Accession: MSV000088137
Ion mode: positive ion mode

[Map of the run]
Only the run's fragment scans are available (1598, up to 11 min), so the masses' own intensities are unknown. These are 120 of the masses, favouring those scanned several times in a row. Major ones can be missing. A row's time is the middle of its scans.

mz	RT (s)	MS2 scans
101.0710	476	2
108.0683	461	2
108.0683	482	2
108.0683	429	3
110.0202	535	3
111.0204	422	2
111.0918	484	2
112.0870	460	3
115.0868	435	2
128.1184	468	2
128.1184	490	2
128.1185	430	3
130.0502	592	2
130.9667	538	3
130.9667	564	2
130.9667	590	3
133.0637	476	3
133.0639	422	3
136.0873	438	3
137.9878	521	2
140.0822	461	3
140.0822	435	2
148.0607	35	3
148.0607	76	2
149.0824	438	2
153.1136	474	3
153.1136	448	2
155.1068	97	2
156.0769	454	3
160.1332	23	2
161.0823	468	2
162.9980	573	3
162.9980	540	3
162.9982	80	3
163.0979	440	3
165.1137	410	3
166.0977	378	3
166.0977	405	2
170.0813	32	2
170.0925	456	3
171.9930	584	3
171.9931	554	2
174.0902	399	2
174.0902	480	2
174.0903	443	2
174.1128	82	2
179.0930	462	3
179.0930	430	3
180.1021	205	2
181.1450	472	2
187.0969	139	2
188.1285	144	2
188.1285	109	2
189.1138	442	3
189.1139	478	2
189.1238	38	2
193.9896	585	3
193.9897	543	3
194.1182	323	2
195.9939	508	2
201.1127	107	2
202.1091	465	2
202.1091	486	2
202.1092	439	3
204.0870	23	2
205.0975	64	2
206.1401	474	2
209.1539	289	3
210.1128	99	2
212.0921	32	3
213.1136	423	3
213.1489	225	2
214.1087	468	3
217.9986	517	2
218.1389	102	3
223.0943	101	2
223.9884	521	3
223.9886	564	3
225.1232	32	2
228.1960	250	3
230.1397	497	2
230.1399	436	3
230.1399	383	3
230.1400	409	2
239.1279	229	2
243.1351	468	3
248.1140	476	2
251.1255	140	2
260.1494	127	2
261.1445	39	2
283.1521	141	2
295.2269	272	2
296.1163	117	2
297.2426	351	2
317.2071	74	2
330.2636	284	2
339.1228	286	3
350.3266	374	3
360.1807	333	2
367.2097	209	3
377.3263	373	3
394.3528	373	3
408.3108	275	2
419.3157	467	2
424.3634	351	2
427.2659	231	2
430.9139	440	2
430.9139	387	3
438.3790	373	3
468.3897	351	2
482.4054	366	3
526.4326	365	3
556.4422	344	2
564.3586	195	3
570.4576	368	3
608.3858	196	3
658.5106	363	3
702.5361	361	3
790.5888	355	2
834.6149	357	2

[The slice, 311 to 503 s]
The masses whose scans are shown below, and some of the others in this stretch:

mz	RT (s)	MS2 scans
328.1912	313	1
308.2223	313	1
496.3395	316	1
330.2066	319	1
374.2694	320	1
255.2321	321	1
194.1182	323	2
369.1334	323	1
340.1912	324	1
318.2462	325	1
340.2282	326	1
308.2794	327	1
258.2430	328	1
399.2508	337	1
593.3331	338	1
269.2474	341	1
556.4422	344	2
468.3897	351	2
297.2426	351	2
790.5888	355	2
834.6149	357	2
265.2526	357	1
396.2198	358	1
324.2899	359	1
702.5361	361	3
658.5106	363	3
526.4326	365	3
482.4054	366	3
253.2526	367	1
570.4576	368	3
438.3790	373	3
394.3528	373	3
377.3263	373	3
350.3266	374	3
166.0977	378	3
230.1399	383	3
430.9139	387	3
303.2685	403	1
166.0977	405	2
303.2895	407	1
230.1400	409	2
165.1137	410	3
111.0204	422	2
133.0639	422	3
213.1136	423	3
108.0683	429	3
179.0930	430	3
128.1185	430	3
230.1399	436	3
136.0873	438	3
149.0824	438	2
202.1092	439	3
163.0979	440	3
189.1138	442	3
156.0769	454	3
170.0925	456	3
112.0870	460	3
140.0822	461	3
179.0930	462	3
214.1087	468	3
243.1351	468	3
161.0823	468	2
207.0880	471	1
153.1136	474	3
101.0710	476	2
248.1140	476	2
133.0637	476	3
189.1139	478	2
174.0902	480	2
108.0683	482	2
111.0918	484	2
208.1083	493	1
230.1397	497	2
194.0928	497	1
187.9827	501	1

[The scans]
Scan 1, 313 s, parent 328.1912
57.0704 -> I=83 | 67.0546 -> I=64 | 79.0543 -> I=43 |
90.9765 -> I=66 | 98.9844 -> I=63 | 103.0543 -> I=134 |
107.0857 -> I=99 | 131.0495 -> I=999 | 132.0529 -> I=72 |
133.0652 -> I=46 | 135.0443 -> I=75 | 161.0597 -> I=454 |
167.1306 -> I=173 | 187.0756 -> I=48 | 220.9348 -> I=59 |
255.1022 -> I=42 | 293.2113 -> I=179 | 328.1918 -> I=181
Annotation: The ion is C20H26NO3+. (p = 1.00). Likely class: Benzodioxoles.
Annotated peaks:
  57.0704: C4H9+
  67.0546: C5H7+
  79.0543: C6H7+
  103.0543: C8H7+
  107.0857: C8H11+
  131.0495: C9H7O+
  133.0652: C9H9O+
  135.0443: C8H7O2+
  161.0597: C10H9O2+
  187.0756: C12H11O2+
  255.1022: C16H15O3+ (C4H11N lost)
  328.1918: C20H26NO3+ precursor

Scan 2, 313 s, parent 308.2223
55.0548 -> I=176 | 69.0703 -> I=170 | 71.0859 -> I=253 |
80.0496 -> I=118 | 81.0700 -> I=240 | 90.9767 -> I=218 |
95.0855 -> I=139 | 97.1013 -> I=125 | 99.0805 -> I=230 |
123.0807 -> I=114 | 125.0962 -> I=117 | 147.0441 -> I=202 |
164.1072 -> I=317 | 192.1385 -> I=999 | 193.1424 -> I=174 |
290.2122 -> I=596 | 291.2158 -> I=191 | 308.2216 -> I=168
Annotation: The ion is C18H30NO3+. (p = 0.99).
Annotated peaks:
  55.0548: C4H7+
  69.0703: C5H9+
  71.0859: C5H11+
  80.0496: C5H6N+
  81.0700: C6H9+
  95.0855: C7H11+
  97.1013: C7H13+
  99.0805: C6H11O+
  123.0807: C8H11O+
  125.0962: C8H13O+
  147.0441: C9H7O2+
  164.1072: C10H14NO+
  192.1385: C12H18NO+
  290.2122: C18H28NO2+ (H2O lost)
  308.2216: C18H30NO3+ precursor

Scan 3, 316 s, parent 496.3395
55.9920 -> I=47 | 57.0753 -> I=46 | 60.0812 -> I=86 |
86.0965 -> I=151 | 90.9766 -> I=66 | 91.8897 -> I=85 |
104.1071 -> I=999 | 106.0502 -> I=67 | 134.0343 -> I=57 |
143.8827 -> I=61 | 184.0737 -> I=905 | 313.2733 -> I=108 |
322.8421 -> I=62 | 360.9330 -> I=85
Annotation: Fragments are those of a lysophosphatidylcholine. Mass fits LPC 16:0, C24H50NO7P, as [M+H]+.
Annotated peaks:
  60.0812: C3H10N+
  86.0965: C5H12N+
  104.1071: C5H14NO+
  106.0502: C3H8NO3+
  184.0737: C5H15NO4P+
  313.2733: C19H37O3+

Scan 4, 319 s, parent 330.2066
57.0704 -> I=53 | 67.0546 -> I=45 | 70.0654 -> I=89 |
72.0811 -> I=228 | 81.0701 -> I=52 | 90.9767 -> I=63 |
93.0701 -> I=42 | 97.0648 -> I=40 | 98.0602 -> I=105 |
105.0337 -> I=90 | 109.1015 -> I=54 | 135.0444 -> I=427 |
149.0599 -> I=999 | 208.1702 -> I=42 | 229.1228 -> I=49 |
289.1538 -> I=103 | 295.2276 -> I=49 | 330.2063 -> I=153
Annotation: Likely formula C20H27NO3 ([M+H]+, ion C20H28NO3+). (p = 0.95). Likely class: Benzodioxoles.
Annotated peaks:
  57.0704: C4H9+
  67.0546: C5H7+
  70.0654: C4H8N+
  72.0811: C4H10N+
  81.0701: C6H9+
  93.0701: C7H9+
  97.0648: C6H9O+
  98.0602: C5H8NO+
  105.0337: C7H5O+
  109.1015: C8H13+
  135.0444: C8H7O2+
  149.0599: C9H9O2+
  208.1702: C13H22NO+
  229.1228: C15H17O2+
  330.2063: C20H28NO3+ precursor
Structure candidates for C20H27NO3 [M+H]+, most likely first:
  0.30 Piperamide-C9:1, O=C(CCCCCCC=Cc1ccc2c(c1)OCO2)N1CCCC1
  0.05 CC(C)CNC(=O)C=CCCCC=CCc1ccc2c(c1)OCO2
  0.65 none of these

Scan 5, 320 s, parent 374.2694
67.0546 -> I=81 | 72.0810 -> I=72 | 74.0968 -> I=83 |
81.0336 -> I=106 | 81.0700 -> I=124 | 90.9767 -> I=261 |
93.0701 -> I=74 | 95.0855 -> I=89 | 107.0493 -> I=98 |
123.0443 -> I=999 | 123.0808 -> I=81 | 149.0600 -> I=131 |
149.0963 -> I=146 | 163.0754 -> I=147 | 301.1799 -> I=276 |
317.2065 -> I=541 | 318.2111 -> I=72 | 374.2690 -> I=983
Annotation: The ion is C23H36NO3+. (p = 1.00). Likely class: Phenols.
Annotated peaks:
  67.0546: C5H7+
  72.0810: C4H10N+
  74.0968: C4H12N+
  81.0336: C5H5O+
  81.0700: C6H9+
  93.0701: C7H9+
  95.0855: C7H11+
  107.0493: C7H7O+
  123.0443: C7H7O2+
  123.0808: C8H11O+
  149.0600: C9H9O2+
  149.0963: C10H13O+
  163.0754: C10H11O2+
  301.1799: C19H25O3+ (C4H11N lost)
  374.2690: C23H36NO3+ precursor

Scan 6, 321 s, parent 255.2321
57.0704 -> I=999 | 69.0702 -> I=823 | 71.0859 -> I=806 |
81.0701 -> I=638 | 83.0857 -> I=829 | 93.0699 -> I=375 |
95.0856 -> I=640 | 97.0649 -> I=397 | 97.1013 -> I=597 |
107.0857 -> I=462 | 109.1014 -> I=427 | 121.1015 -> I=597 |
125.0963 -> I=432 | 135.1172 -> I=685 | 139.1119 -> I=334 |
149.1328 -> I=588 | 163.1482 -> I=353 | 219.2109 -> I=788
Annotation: The ion is C16H31O2+. (p = 1.00). Likely class: Fatty Acyls.
Annotated peaks:
  57.0704: C4H9+
  69.0702: C5H9+
  71.0859: C5H11+
  81.0701: C6H9+
  83.0857: C6H11+
  93.0699: C7H9+
  95.0856: C7H11+
  97.0649: C6H9O+
  97.1013: C7H13+
  107.0857: C8H11+
  109.1014: C8H13+
  121.1015: C9H13+
  125.0963: C8H13O+
  135.1172: C10H15+
  139.1119: C9H15O+
  219.2109: C16H27+ (2 H2O lost)

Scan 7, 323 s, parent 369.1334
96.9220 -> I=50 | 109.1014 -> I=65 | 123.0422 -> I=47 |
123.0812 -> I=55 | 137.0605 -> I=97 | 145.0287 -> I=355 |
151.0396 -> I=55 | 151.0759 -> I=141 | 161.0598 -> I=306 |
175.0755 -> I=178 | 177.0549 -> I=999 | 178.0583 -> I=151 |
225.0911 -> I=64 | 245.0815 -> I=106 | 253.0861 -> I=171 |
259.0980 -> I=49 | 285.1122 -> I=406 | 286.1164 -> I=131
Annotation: C21H20O6, seen as [M+H]+. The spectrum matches curcumin, O(C)c1cc(C=CC(=O)CC(=O)C=Cc2ccc(O)c(OC)c2)ccc1O (MSI level 2). The spectrum does not separate it from COc1cc(C=CC(=O)C=C(O)C=Cc2ccc(O)c(OC)c2)ccc1O. (Phenylpropanoids and polyketides > Diarylheptanoids).
Annotated peaks:
  137.0605: C8H9O2+
  145.0287: C9H5O2+
  151.0396: C8H7O3+
  151.0759: C9H11O2+
  161.0598: C10H9O2+
  175.0755: C11H11O2+
  177.0549: C10H9O3+
  245.0815: C14H13O4+
  253.0861: C16H13O3+
  285.1122: C17H17O4+ (C4H4O2 lost)

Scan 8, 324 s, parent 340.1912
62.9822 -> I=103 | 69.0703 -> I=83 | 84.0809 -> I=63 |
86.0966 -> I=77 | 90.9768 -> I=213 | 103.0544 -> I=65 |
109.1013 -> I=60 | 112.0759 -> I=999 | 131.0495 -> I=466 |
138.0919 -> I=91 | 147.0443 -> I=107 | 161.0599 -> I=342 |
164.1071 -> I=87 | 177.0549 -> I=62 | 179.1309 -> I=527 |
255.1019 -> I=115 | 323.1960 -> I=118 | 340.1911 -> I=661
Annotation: The ion is C21H26NO3+. (p = 0.99). Likely class: Benzodioxoles.
Annotated peaks:
  69.0703: C5H9+
  84.0809: C5H10N+
  86.0966: C5H12N+
  103.0544: C8H7+
  109.1013: C8H13+
  112.0759: C6H10NO+
  131.0495: C9H7O+
  138.0919: C8H12NO+
  147.0443: C9H7O2+
  161.0599: C10H9O2+
  164.1071: C10H14NO+
  177.0549: C10H9O3+
  179.1309: C11H17NO+•
  255.1019: C16H15O3+ (C5H11N lost)
  340.1911: C21H26NO3+ precursor

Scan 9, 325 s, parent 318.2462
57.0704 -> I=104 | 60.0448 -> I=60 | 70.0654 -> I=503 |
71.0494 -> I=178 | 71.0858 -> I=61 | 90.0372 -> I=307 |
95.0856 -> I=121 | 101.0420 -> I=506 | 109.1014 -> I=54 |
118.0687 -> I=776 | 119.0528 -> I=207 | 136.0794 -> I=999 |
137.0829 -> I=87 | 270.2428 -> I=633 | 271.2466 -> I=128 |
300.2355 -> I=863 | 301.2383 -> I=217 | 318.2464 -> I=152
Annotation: Likely formula C17H35NO2S ([M+H]+, ion C17H36NO2S+). (p = 1.00).
Annotated peaks:
  57.0704: C4H9+
  60.0448: C2H6NO+
  70.0654: C4H8N+
  71.0494: C4H7O+
  71.0858: C5H11+
  90.0372: C3H8NS+
  95.0856: C7H11+
  101.0420: C5H9S+
  109.1014: C8H13+
  118.0687: C5H12NS+
  119.0528: C5H11OS+
  136.0794: C5H14NOS+
  270.2428: C16H32NO2+ (CH4S lost)
  300.2355: C17H34NOS+ (H2O lost)
  318.2464: C17H36NO2S+ precursor
Structure candidates for C17H35NO2S [M+H]+, most likely first:
  0.23 N-(1-hydroxy-4-methylsulfanylbutan-2-yl)dodecanamide, CCCCCCCCCCCC(=O)NC(CO)CCSC
  0.77 none of these

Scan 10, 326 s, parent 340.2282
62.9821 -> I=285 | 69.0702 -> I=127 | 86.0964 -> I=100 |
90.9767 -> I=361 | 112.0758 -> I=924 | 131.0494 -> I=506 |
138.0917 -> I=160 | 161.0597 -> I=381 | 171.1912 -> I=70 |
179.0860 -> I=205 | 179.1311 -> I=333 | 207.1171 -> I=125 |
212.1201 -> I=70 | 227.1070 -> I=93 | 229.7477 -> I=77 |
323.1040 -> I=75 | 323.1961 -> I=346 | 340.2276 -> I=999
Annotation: Appears at about the same time as scan 9, and the two masses fit one molecule, C17H35NO2S, as [M+H]+ there and [M+Na]+ here. The ion is then C17H35NNaO2S+.

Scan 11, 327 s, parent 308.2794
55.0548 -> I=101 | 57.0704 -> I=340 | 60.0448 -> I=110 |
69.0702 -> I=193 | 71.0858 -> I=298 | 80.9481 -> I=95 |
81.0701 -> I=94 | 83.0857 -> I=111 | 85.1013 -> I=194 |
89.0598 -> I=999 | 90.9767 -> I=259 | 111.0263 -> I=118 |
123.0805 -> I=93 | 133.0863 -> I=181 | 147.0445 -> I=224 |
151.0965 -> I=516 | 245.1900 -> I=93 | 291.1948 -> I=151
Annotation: Likely formula C16H34O4 ([M+NH4]+, ion C16H38NO4+). (p = 0.92). Likely class: Organooxygen compounds.
Annotated peaks:
  55.0548: C4H7+
  57.0704: C4H9+
  69.0702: C5H9+
  71.0858: C5H11+
  81.0701: C6H9+
  83.0857: C6H11+
  85.1013: C6H13+
  123.0805: C8H11O+
  151.0965: C6H15O4+
Structure candidates for C16H34O4 [M+NH4]+, most likely first:
  0.49 2-[2-(2-decoxyethoxy)ethoxy]ethanol, CCCCCCCCCCOCCOCCOCCO
  0.14 2-[2-[2-(8-methylnonoxy)ethoxy]ethoxy]ethanol, CC(C)CCCCCCCOCCOCCOCCO
  0.06 2-[2-[2-(3-methylnonoxy)ethoxy]ethoxy]ethanol, CCCCCCC(C)CCOCCOCCOCCO
  0.04 2-[2-[2-(7-methylnonoxy)ethoxy]ethoxy]ethanol, CCC(C)CCCCCCOCCOCCOCCO
  0.27 none of these

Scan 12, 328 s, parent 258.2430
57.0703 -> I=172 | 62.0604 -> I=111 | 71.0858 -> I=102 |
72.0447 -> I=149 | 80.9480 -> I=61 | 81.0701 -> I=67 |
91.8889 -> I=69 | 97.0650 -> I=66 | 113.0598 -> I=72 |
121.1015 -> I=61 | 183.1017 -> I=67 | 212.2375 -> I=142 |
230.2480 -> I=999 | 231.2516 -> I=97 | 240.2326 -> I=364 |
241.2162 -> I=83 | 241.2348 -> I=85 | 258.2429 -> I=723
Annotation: Likely formula C15H31NO2 ([M+H]+, ion C15H32NO2+). (p = 0.90).
Annotated peaks:
  57.0703: C4H9+
  62.0604: C2H8NO+
  71.0858: C5H11+
  72.0447: C3H6NO+
  81.0701: C6H9+
  97.0650: C6H9O+
  113.0598: C6H9O2+
  121.1015: C9H13+
  212.2375: C14H30N+ (CH2O2 lost)
  230.2480: C14H32NO+ (CO lost)
  240.2326: C15H30NO+ (H2O lost)
  241.2162: C15H29O2+ (NH3 lost)
  258.2429: C15H32NO2+ precursor
Structure candidates for C15H31NO2 [M+H]+, most likely first:
  0.20 CCCCCCCCCCCCN(C=O)CCO (in silico)
  0.80 none of these

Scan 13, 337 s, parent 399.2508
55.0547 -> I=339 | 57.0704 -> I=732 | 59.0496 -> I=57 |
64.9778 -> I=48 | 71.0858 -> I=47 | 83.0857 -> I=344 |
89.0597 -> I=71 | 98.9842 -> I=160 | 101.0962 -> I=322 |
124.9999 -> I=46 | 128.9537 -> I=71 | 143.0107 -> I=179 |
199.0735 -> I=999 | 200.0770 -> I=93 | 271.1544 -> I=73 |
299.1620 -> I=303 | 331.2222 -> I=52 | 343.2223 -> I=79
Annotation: C18H39O7P, seen as [M+H]+; assigned to Tri(butoxyethyl)phosphate, CCCCOCCOP(=O)(OCCOCCCC)OCCOCCCC. (p = 0.95). Likely class: Organic phosphoric acids and derivatives.
Annotated peaks:
  55.0547: C4H7+
  57.0704: C4H9+ (*CCCC)
  59.0496: C3H7O+
  71.0858: C5H11+
  83.0857: C6H11+
  89.0597: C4H9O2+
  98.9842: H4O4P+
  101.0962: C6H13O+ (*CCOCCCC)
  124.9999: C2H6O4P+
  143.0107: C2H8O5P+
  199.0735: C6H16O5P+
  299.1620: C12H28O6P+ (*OP(=O)(OCCOCCCC)OCCOCCCC)
Structure candidates for C18H39O7P [M+H]+, most likely first:
  0.95 Tri(butoxyethyl)phosphate, CCCCOCCOP(=O)(OCCOCCCC)OCCOCCCC
  0.05 none of these

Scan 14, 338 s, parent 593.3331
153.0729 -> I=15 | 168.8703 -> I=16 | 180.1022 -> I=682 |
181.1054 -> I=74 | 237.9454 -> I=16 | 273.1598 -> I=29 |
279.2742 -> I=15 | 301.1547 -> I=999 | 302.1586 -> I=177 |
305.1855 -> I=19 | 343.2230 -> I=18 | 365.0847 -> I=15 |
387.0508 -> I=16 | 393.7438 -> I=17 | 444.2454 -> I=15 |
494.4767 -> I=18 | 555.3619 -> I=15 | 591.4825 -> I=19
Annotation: The ion is C33H45N4O6+. (p = 1.00). Likely class: Tetrapyrroles and derivatives.
Annotated peaks:
  180.1022: C10H14NO2+
  301.1547: C17H21N2O3+

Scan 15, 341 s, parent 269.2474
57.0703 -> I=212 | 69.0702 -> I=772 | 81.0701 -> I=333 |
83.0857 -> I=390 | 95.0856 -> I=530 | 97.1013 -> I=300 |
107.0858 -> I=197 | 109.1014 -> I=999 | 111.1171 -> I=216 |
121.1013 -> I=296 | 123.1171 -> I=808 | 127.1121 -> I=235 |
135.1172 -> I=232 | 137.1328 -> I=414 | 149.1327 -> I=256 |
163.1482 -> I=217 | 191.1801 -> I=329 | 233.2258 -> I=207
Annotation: Likely formula C17H32O2 ([M+H]+, ion C17H33O2+). (p = 0.86).
Annotated peaks:
  57.0703: C4H9+
  69.0702: C5H9+
  81.0701: C6H9+
  83.0857: C6H11+
  95.0856: C7H11+
  97.1013: C7H13+
  107.0858: C8H11+
  109.1014: C8H13+
  111.1171: C8H15+
  121.1013: C9H13+
  123.1171: C9H15+
  127.1121: C8H15O+
  135.1172: C10H15+
  137.1328: C10H17+
  191.1801: C14H23+
  233.2258: C17H29+ (2 H2O lost)
Structure candidates for C17H32O2 [M+H]+, most likely first:
  0.16 CC(O)CC1C(C)(O)CCC2C(C)(C)CCCC21C
  0.84 none of these

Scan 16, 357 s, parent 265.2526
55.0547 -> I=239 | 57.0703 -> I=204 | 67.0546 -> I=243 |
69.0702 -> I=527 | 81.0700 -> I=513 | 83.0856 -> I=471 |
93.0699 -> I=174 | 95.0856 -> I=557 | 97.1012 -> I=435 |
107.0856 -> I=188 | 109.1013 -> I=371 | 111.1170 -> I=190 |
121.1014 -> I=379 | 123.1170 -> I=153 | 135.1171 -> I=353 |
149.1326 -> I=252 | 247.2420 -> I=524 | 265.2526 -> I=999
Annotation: The ion is C18H33O+. (p = 1.00). Likely class: Fatty Acyls.
Annotated peaks:
  55.0547: C4H7+
  57.0703: C4H9+
  67.0546: C5H7+
  69.0702: C5H9+
  81.0700: C6H9+
  83.0856: C6H11+
  93.0699: C7H9+
  95.0856: C7H11+
  97.1012: C7H13+
  107.0856: C8H11+
  109.1013: C8H13+
  111.1170: C8H15+
  121.1014: C9H13+
  123.1170: C9H15+
  135.1171: C10H15+
  149.1326: C11H17+
  247.2420: C18H31+ (H2O lost)
  265.2526: C18H33O+ precursor

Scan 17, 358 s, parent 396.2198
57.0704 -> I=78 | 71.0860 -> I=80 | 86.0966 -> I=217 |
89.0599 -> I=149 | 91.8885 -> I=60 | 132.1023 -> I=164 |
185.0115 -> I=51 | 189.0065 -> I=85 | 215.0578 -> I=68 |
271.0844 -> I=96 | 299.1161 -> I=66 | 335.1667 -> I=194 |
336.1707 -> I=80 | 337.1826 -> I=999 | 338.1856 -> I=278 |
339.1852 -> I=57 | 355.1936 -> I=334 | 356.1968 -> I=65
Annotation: By mass alone: 132.1023 C6H14NO2+, 89.0599 C4H9O2+, 86.0966 C5H12N+, 71.0860 C5H11+, 57.0704 C4H9+. Possible markers: 86.0966 (leucine or isoleucine immonium). Ranked ion formulas (unconfirmed): C21H34NO4S+, score 0.16. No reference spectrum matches.

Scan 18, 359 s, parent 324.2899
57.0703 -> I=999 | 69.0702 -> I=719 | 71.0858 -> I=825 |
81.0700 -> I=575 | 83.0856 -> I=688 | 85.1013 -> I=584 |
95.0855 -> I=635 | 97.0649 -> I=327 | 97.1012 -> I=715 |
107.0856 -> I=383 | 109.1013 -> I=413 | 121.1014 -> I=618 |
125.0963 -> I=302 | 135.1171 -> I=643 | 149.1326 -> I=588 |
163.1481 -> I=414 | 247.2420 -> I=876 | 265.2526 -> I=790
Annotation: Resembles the [M+H]+ spectrum of FA 18:1 amide (m/z 282.2791); the precursor differs by +C2H2O. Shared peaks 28, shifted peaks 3. Likely C20H37NO2, observed as [M+H]+. Probably an acetyl group added; the site is not known. Treat the relationship as a lead only.
Annotated peaks:
  57.0703: C4H9+
  69.0702: C5H9+
  71.0858: C5H11+
  81.0700: C6H9+
  83.0856: C6H11+
  85.1013: C6H13+
  95.0855: C7H11+
  97.0649: C6H9O+
  97.1012: C7H13+
  107.0856: C8H11+
  109.1013: C8H13+
  121.1014: C9H13+
  125.0963: C8H13O+
  135.1171: C10H15+
  149.1326: C11H17+
  163.1481: C12H19+
  247.2420: C18H31+ (C2H7NO2 lost)
  265.2526: C18H33O+ (C2H5NO lost)

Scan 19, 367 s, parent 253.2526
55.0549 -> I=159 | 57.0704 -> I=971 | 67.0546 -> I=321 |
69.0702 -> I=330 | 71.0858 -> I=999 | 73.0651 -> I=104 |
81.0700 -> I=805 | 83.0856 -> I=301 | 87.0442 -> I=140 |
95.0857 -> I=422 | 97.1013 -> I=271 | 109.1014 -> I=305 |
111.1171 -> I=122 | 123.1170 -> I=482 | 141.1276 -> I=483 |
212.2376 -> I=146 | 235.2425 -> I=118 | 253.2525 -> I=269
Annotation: The ion is C17H33O+. (p = 1.00). Likely class: Fatty Acyls.
Annotated peaks:
  55.0549: C4H7+
  57.0704: C4H9+
  67.0546: C5H7+
  69.0702: C5H9+
  71.0858: C5H11+
  73.0651: C4H9O+
  81.0700: C6H9+
  83.0856: C6H11+
  95.0857: C7H11+
  97.1013: C7H13+
  109.1014: C8H13+
  111.1171: C8H15+
  123.1170: C9H15+
  141.1276: C9H17O+
  235.2425: C17H31+ (H2O lost)
  253.2525: C17H33O+ precursor

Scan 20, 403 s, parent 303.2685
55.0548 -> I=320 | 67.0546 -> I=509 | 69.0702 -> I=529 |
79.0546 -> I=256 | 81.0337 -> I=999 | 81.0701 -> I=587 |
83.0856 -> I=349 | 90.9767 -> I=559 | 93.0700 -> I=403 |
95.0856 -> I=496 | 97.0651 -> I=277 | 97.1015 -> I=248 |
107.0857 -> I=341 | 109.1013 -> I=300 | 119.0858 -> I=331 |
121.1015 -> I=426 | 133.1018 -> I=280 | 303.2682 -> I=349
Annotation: The ion is C21H35O+. (p = 1.00).
Annotated peaks:
  55.0548: C4H7+
  67.0546: C5H7+
  69.0702: C5H9+
  79.0546: C6H7+
  81.0337: C5H5O+
  81.0701: C6H9+
  83.0856: C6H11+
  93.0700: C7H9+
  95.0856: C7H11+
  97.0651: C6H9O+
  97.1015: C7H13+
  107.0857: C8H11+
  109.1013: C8H13+
  119.0858: C9H11+
  121.1015: C9H13+
  133.1018: C10H13+
  303.2682: C21H35O+ precursor
Structure candidates for C21H34O [M+H]+, most likely first:
  0.11 2-[(8Z,11Z)-heptadeca-8,11-dienyl]furan, CCCCCC=CCC=CCCCCCCCc1ccco1
  0.89 none of these

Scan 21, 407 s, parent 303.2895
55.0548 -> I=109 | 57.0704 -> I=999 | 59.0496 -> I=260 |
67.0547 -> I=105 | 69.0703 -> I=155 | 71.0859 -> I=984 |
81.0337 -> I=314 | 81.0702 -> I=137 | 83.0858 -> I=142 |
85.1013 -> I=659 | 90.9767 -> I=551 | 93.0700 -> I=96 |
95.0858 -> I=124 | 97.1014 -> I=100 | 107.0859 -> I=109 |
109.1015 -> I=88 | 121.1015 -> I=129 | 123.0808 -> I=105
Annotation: Likely formula C18H38O3 ([M+H]+, ion C18H39O3+). (p = 0.92).
Annotated peaks:
  55.0548: C4H7+
  57.0704: C4H9+
  59.0496: C3H7O+
  67.0547: C5H7+
  69.0703: C5H9+
  71.0859: C5H11+
  81.0702: C6H9+
  83.0858: C6H11+
  85.1013: C6H13+
  93.0700: C7H9+
  95.0858: C7H11+
  97.1014: C7H13+
  107.0859: C8H11+
  109.1015: C8H13+
  121.1015: C9H13+

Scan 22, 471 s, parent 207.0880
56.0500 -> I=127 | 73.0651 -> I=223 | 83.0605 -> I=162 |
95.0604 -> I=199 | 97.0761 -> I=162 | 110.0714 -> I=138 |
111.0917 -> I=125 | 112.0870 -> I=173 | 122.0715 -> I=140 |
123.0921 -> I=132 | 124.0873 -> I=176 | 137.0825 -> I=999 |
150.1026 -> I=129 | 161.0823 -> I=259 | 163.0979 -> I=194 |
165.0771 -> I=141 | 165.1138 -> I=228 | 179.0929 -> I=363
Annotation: Tentative composition C9H11N4O2+. (p = 0.59).
Annotated peaks:
  56.0500: C3H6N+
  83.0605: C4H7N2+
  95.0604: C5H7N2+
  97.0761: C5H9N2+
  110.0714: C5H8N3+ (C4H3NO2 lost)
  111.0917: C6H11N2+ (C3N2O2 lost)
  122.0715: C6H8N3+ (C3H3NO2 lost)
  123.0921: C7H11N2+ (C2N2O2 lost)
  124.0873: C6H10N3+ (C3HNO2 lost)
  137.0825: C6H9N4+ (C3H2O2 lost)
  161.0823: C8H9N4+ (CH2O2 lost)
  163.0979: C8H11N4+ (CO2 lost)
  165.0771: C7H9N4O+ (C2H2O lost)
  179.0929: C8H11N4O+ (CO lost)

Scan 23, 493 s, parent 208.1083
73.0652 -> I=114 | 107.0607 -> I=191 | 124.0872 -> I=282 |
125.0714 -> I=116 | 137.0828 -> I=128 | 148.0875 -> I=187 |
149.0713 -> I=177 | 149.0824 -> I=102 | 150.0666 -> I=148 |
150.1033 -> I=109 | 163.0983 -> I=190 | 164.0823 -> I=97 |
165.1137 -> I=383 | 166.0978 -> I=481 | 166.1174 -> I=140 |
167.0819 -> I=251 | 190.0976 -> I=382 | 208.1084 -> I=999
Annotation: The ion is C10H14N3O2+. (p = 0.92).
Annotated peaks:
  73.0652: C4H9O+
  107.0607: C6H7N2+
  124.0872: C6H10N3+ (C4H4O2 lost)
  125.0714: C6H9N2O+ (C4H5NO lost)
  137.0828: C8H11NO+•
  148.0875: C8H10N3+ (C2H4O2 lost)
  149.0713: C8H9N2O+ (C2H5NO lost)
  150.0666: C7H8N3O+ (C3H6O lost)
  150.1033: C8H12N3+ (C2H2O2 lost)
  164.0823: C8H10N3O+ (C2H4O lost)
  166.0978: C8H12N3O+ (C2H2O lost)
  167.0819: C8H11N2O2+ (C2H3N lost)
  190.0976: C10H12N3O+ (H2O lost)
  208.1084: C10H14N3O2+ precursor

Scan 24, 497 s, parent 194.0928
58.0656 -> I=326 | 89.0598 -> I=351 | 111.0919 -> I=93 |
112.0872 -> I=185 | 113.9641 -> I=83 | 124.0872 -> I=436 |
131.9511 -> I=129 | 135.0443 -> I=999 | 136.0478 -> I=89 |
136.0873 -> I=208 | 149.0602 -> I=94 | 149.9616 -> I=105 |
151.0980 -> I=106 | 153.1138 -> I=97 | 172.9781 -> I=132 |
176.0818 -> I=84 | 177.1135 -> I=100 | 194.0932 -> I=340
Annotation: Tentative composition C9H12N3O2+. This spectrum alone may not be enough to confirm it. (p = 0.74).
Annotated peaks:
  58.0656: C3H8N+
  111.0919: C6H11N2+ (C3HNO2 lost)
  112.0872: C5H10N3+ (C4H2O2 lost)
  124.0872: C6H10N3+ (C3H2O2 lost)
  135.0443: C8H7O2+ (CH5N3 lost)
  136.0873: C7H10N3+ (C2H2O2 lost)
  176.0818: C9H10N3O+ (H2O lost)
  194.0932: C9H12N3O2+ precursor

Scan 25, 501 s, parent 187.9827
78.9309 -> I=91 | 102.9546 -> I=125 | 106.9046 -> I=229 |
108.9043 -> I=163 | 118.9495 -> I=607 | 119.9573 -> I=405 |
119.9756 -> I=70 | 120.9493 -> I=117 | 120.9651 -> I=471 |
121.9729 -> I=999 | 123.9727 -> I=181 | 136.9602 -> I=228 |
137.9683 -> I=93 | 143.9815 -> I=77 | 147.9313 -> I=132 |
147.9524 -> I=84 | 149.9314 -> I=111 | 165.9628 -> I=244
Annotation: Likely inorganic or metal-containing ion. (p = 0.80)

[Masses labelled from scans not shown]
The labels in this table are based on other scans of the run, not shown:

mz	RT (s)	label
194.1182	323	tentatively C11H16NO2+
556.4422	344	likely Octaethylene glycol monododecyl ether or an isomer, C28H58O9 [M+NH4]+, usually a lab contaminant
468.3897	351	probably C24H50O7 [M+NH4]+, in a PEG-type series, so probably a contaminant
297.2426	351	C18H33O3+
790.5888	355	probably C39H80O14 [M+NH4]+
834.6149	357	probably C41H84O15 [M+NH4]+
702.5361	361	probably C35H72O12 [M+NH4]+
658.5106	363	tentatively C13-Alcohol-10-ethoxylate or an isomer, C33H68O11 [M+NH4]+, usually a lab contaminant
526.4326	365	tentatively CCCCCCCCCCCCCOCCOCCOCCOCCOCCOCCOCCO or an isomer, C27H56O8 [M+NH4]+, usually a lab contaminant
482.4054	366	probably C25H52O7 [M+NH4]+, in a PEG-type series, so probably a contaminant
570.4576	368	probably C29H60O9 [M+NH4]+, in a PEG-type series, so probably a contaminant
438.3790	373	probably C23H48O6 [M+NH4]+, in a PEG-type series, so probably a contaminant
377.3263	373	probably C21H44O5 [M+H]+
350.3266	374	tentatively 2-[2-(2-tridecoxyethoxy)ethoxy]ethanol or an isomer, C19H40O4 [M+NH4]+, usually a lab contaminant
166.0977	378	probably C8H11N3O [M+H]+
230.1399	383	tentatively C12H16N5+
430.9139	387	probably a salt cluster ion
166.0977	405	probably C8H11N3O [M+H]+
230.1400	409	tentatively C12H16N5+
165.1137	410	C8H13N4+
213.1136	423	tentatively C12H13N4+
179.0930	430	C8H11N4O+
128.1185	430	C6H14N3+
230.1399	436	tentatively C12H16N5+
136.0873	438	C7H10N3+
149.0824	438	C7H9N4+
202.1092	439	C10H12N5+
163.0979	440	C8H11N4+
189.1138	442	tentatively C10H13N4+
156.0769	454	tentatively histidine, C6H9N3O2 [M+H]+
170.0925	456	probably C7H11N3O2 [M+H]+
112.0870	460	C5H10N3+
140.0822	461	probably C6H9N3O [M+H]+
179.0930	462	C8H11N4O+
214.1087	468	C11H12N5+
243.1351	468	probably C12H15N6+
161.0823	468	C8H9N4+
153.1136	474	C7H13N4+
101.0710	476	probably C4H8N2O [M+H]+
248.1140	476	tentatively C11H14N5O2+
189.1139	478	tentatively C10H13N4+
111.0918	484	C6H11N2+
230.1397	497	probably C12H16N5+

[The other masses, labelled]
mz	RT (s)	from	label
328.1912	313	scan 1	C20H26NO3+
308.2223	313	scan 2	C18H30NO3+
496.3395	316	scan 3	LPC 16:0, C24H50NO7P [M+H]+
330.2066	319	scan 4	probably C20H27NO3 [M+H]+
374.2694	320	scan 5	C23H36NO3+
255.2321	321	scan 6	C16H31O2+
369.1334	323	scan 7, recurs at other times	putatively curcumin or an isomer, C21H20O6 [M+H]+ (perhaps background, or a peak's tail)
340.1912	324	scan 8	C21H26NO3+
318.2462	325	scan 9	probably C17H35NO2S [M+H]+
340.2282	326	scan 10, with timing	probably [M+Na]+ of the molecule that gives 318.2462 (C17H35NO2S)
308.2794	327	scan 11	probably C16H34O4 [M+NH4]+
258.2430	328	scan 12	probably C15H31NO2 [M+H]+
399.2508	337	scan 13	Tri(butoxyethyl)phosphate, C18H39O7P [M+H]+, usually a lab contaminant
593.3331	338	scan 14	C33H45N4O6+
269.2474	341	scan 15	probably C17H32O2 [M+H]+
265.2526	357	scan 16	C18H33O+
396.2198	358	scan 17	unknown
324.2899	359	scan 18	probably C20H37NO2 [M+H]+
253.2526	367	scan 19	C17H33O+
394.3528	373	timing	probably [M+NH4]+ of the molecule that gives 377.3263 (C21H44O5)
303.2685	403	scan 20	C21H35O+
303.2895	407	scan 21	probably C18H38O3 [M+H]+
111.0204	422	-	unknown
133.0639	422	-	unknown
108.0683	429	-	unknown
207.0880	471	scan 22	tentatively C9H11N4O2+
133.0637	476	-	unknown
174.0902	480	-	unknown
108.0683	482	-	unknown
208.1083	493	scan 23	C10H14N3O2+
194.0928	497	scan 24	tentatively C9H12N3O2+
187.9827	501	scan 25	probably an inorganic or metal-containing ion

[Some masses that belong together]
- At 325 s, 2 masses probably come from one molecule, C17H35NO2S: 318.2462 [M+H]+ and 340.2282 [M+Na]+.
- At 373 s, 2 masses probably come from one molecule, C21H44O5: 377.3263 [M+H]+ and 394.3528 [M+NH4]+.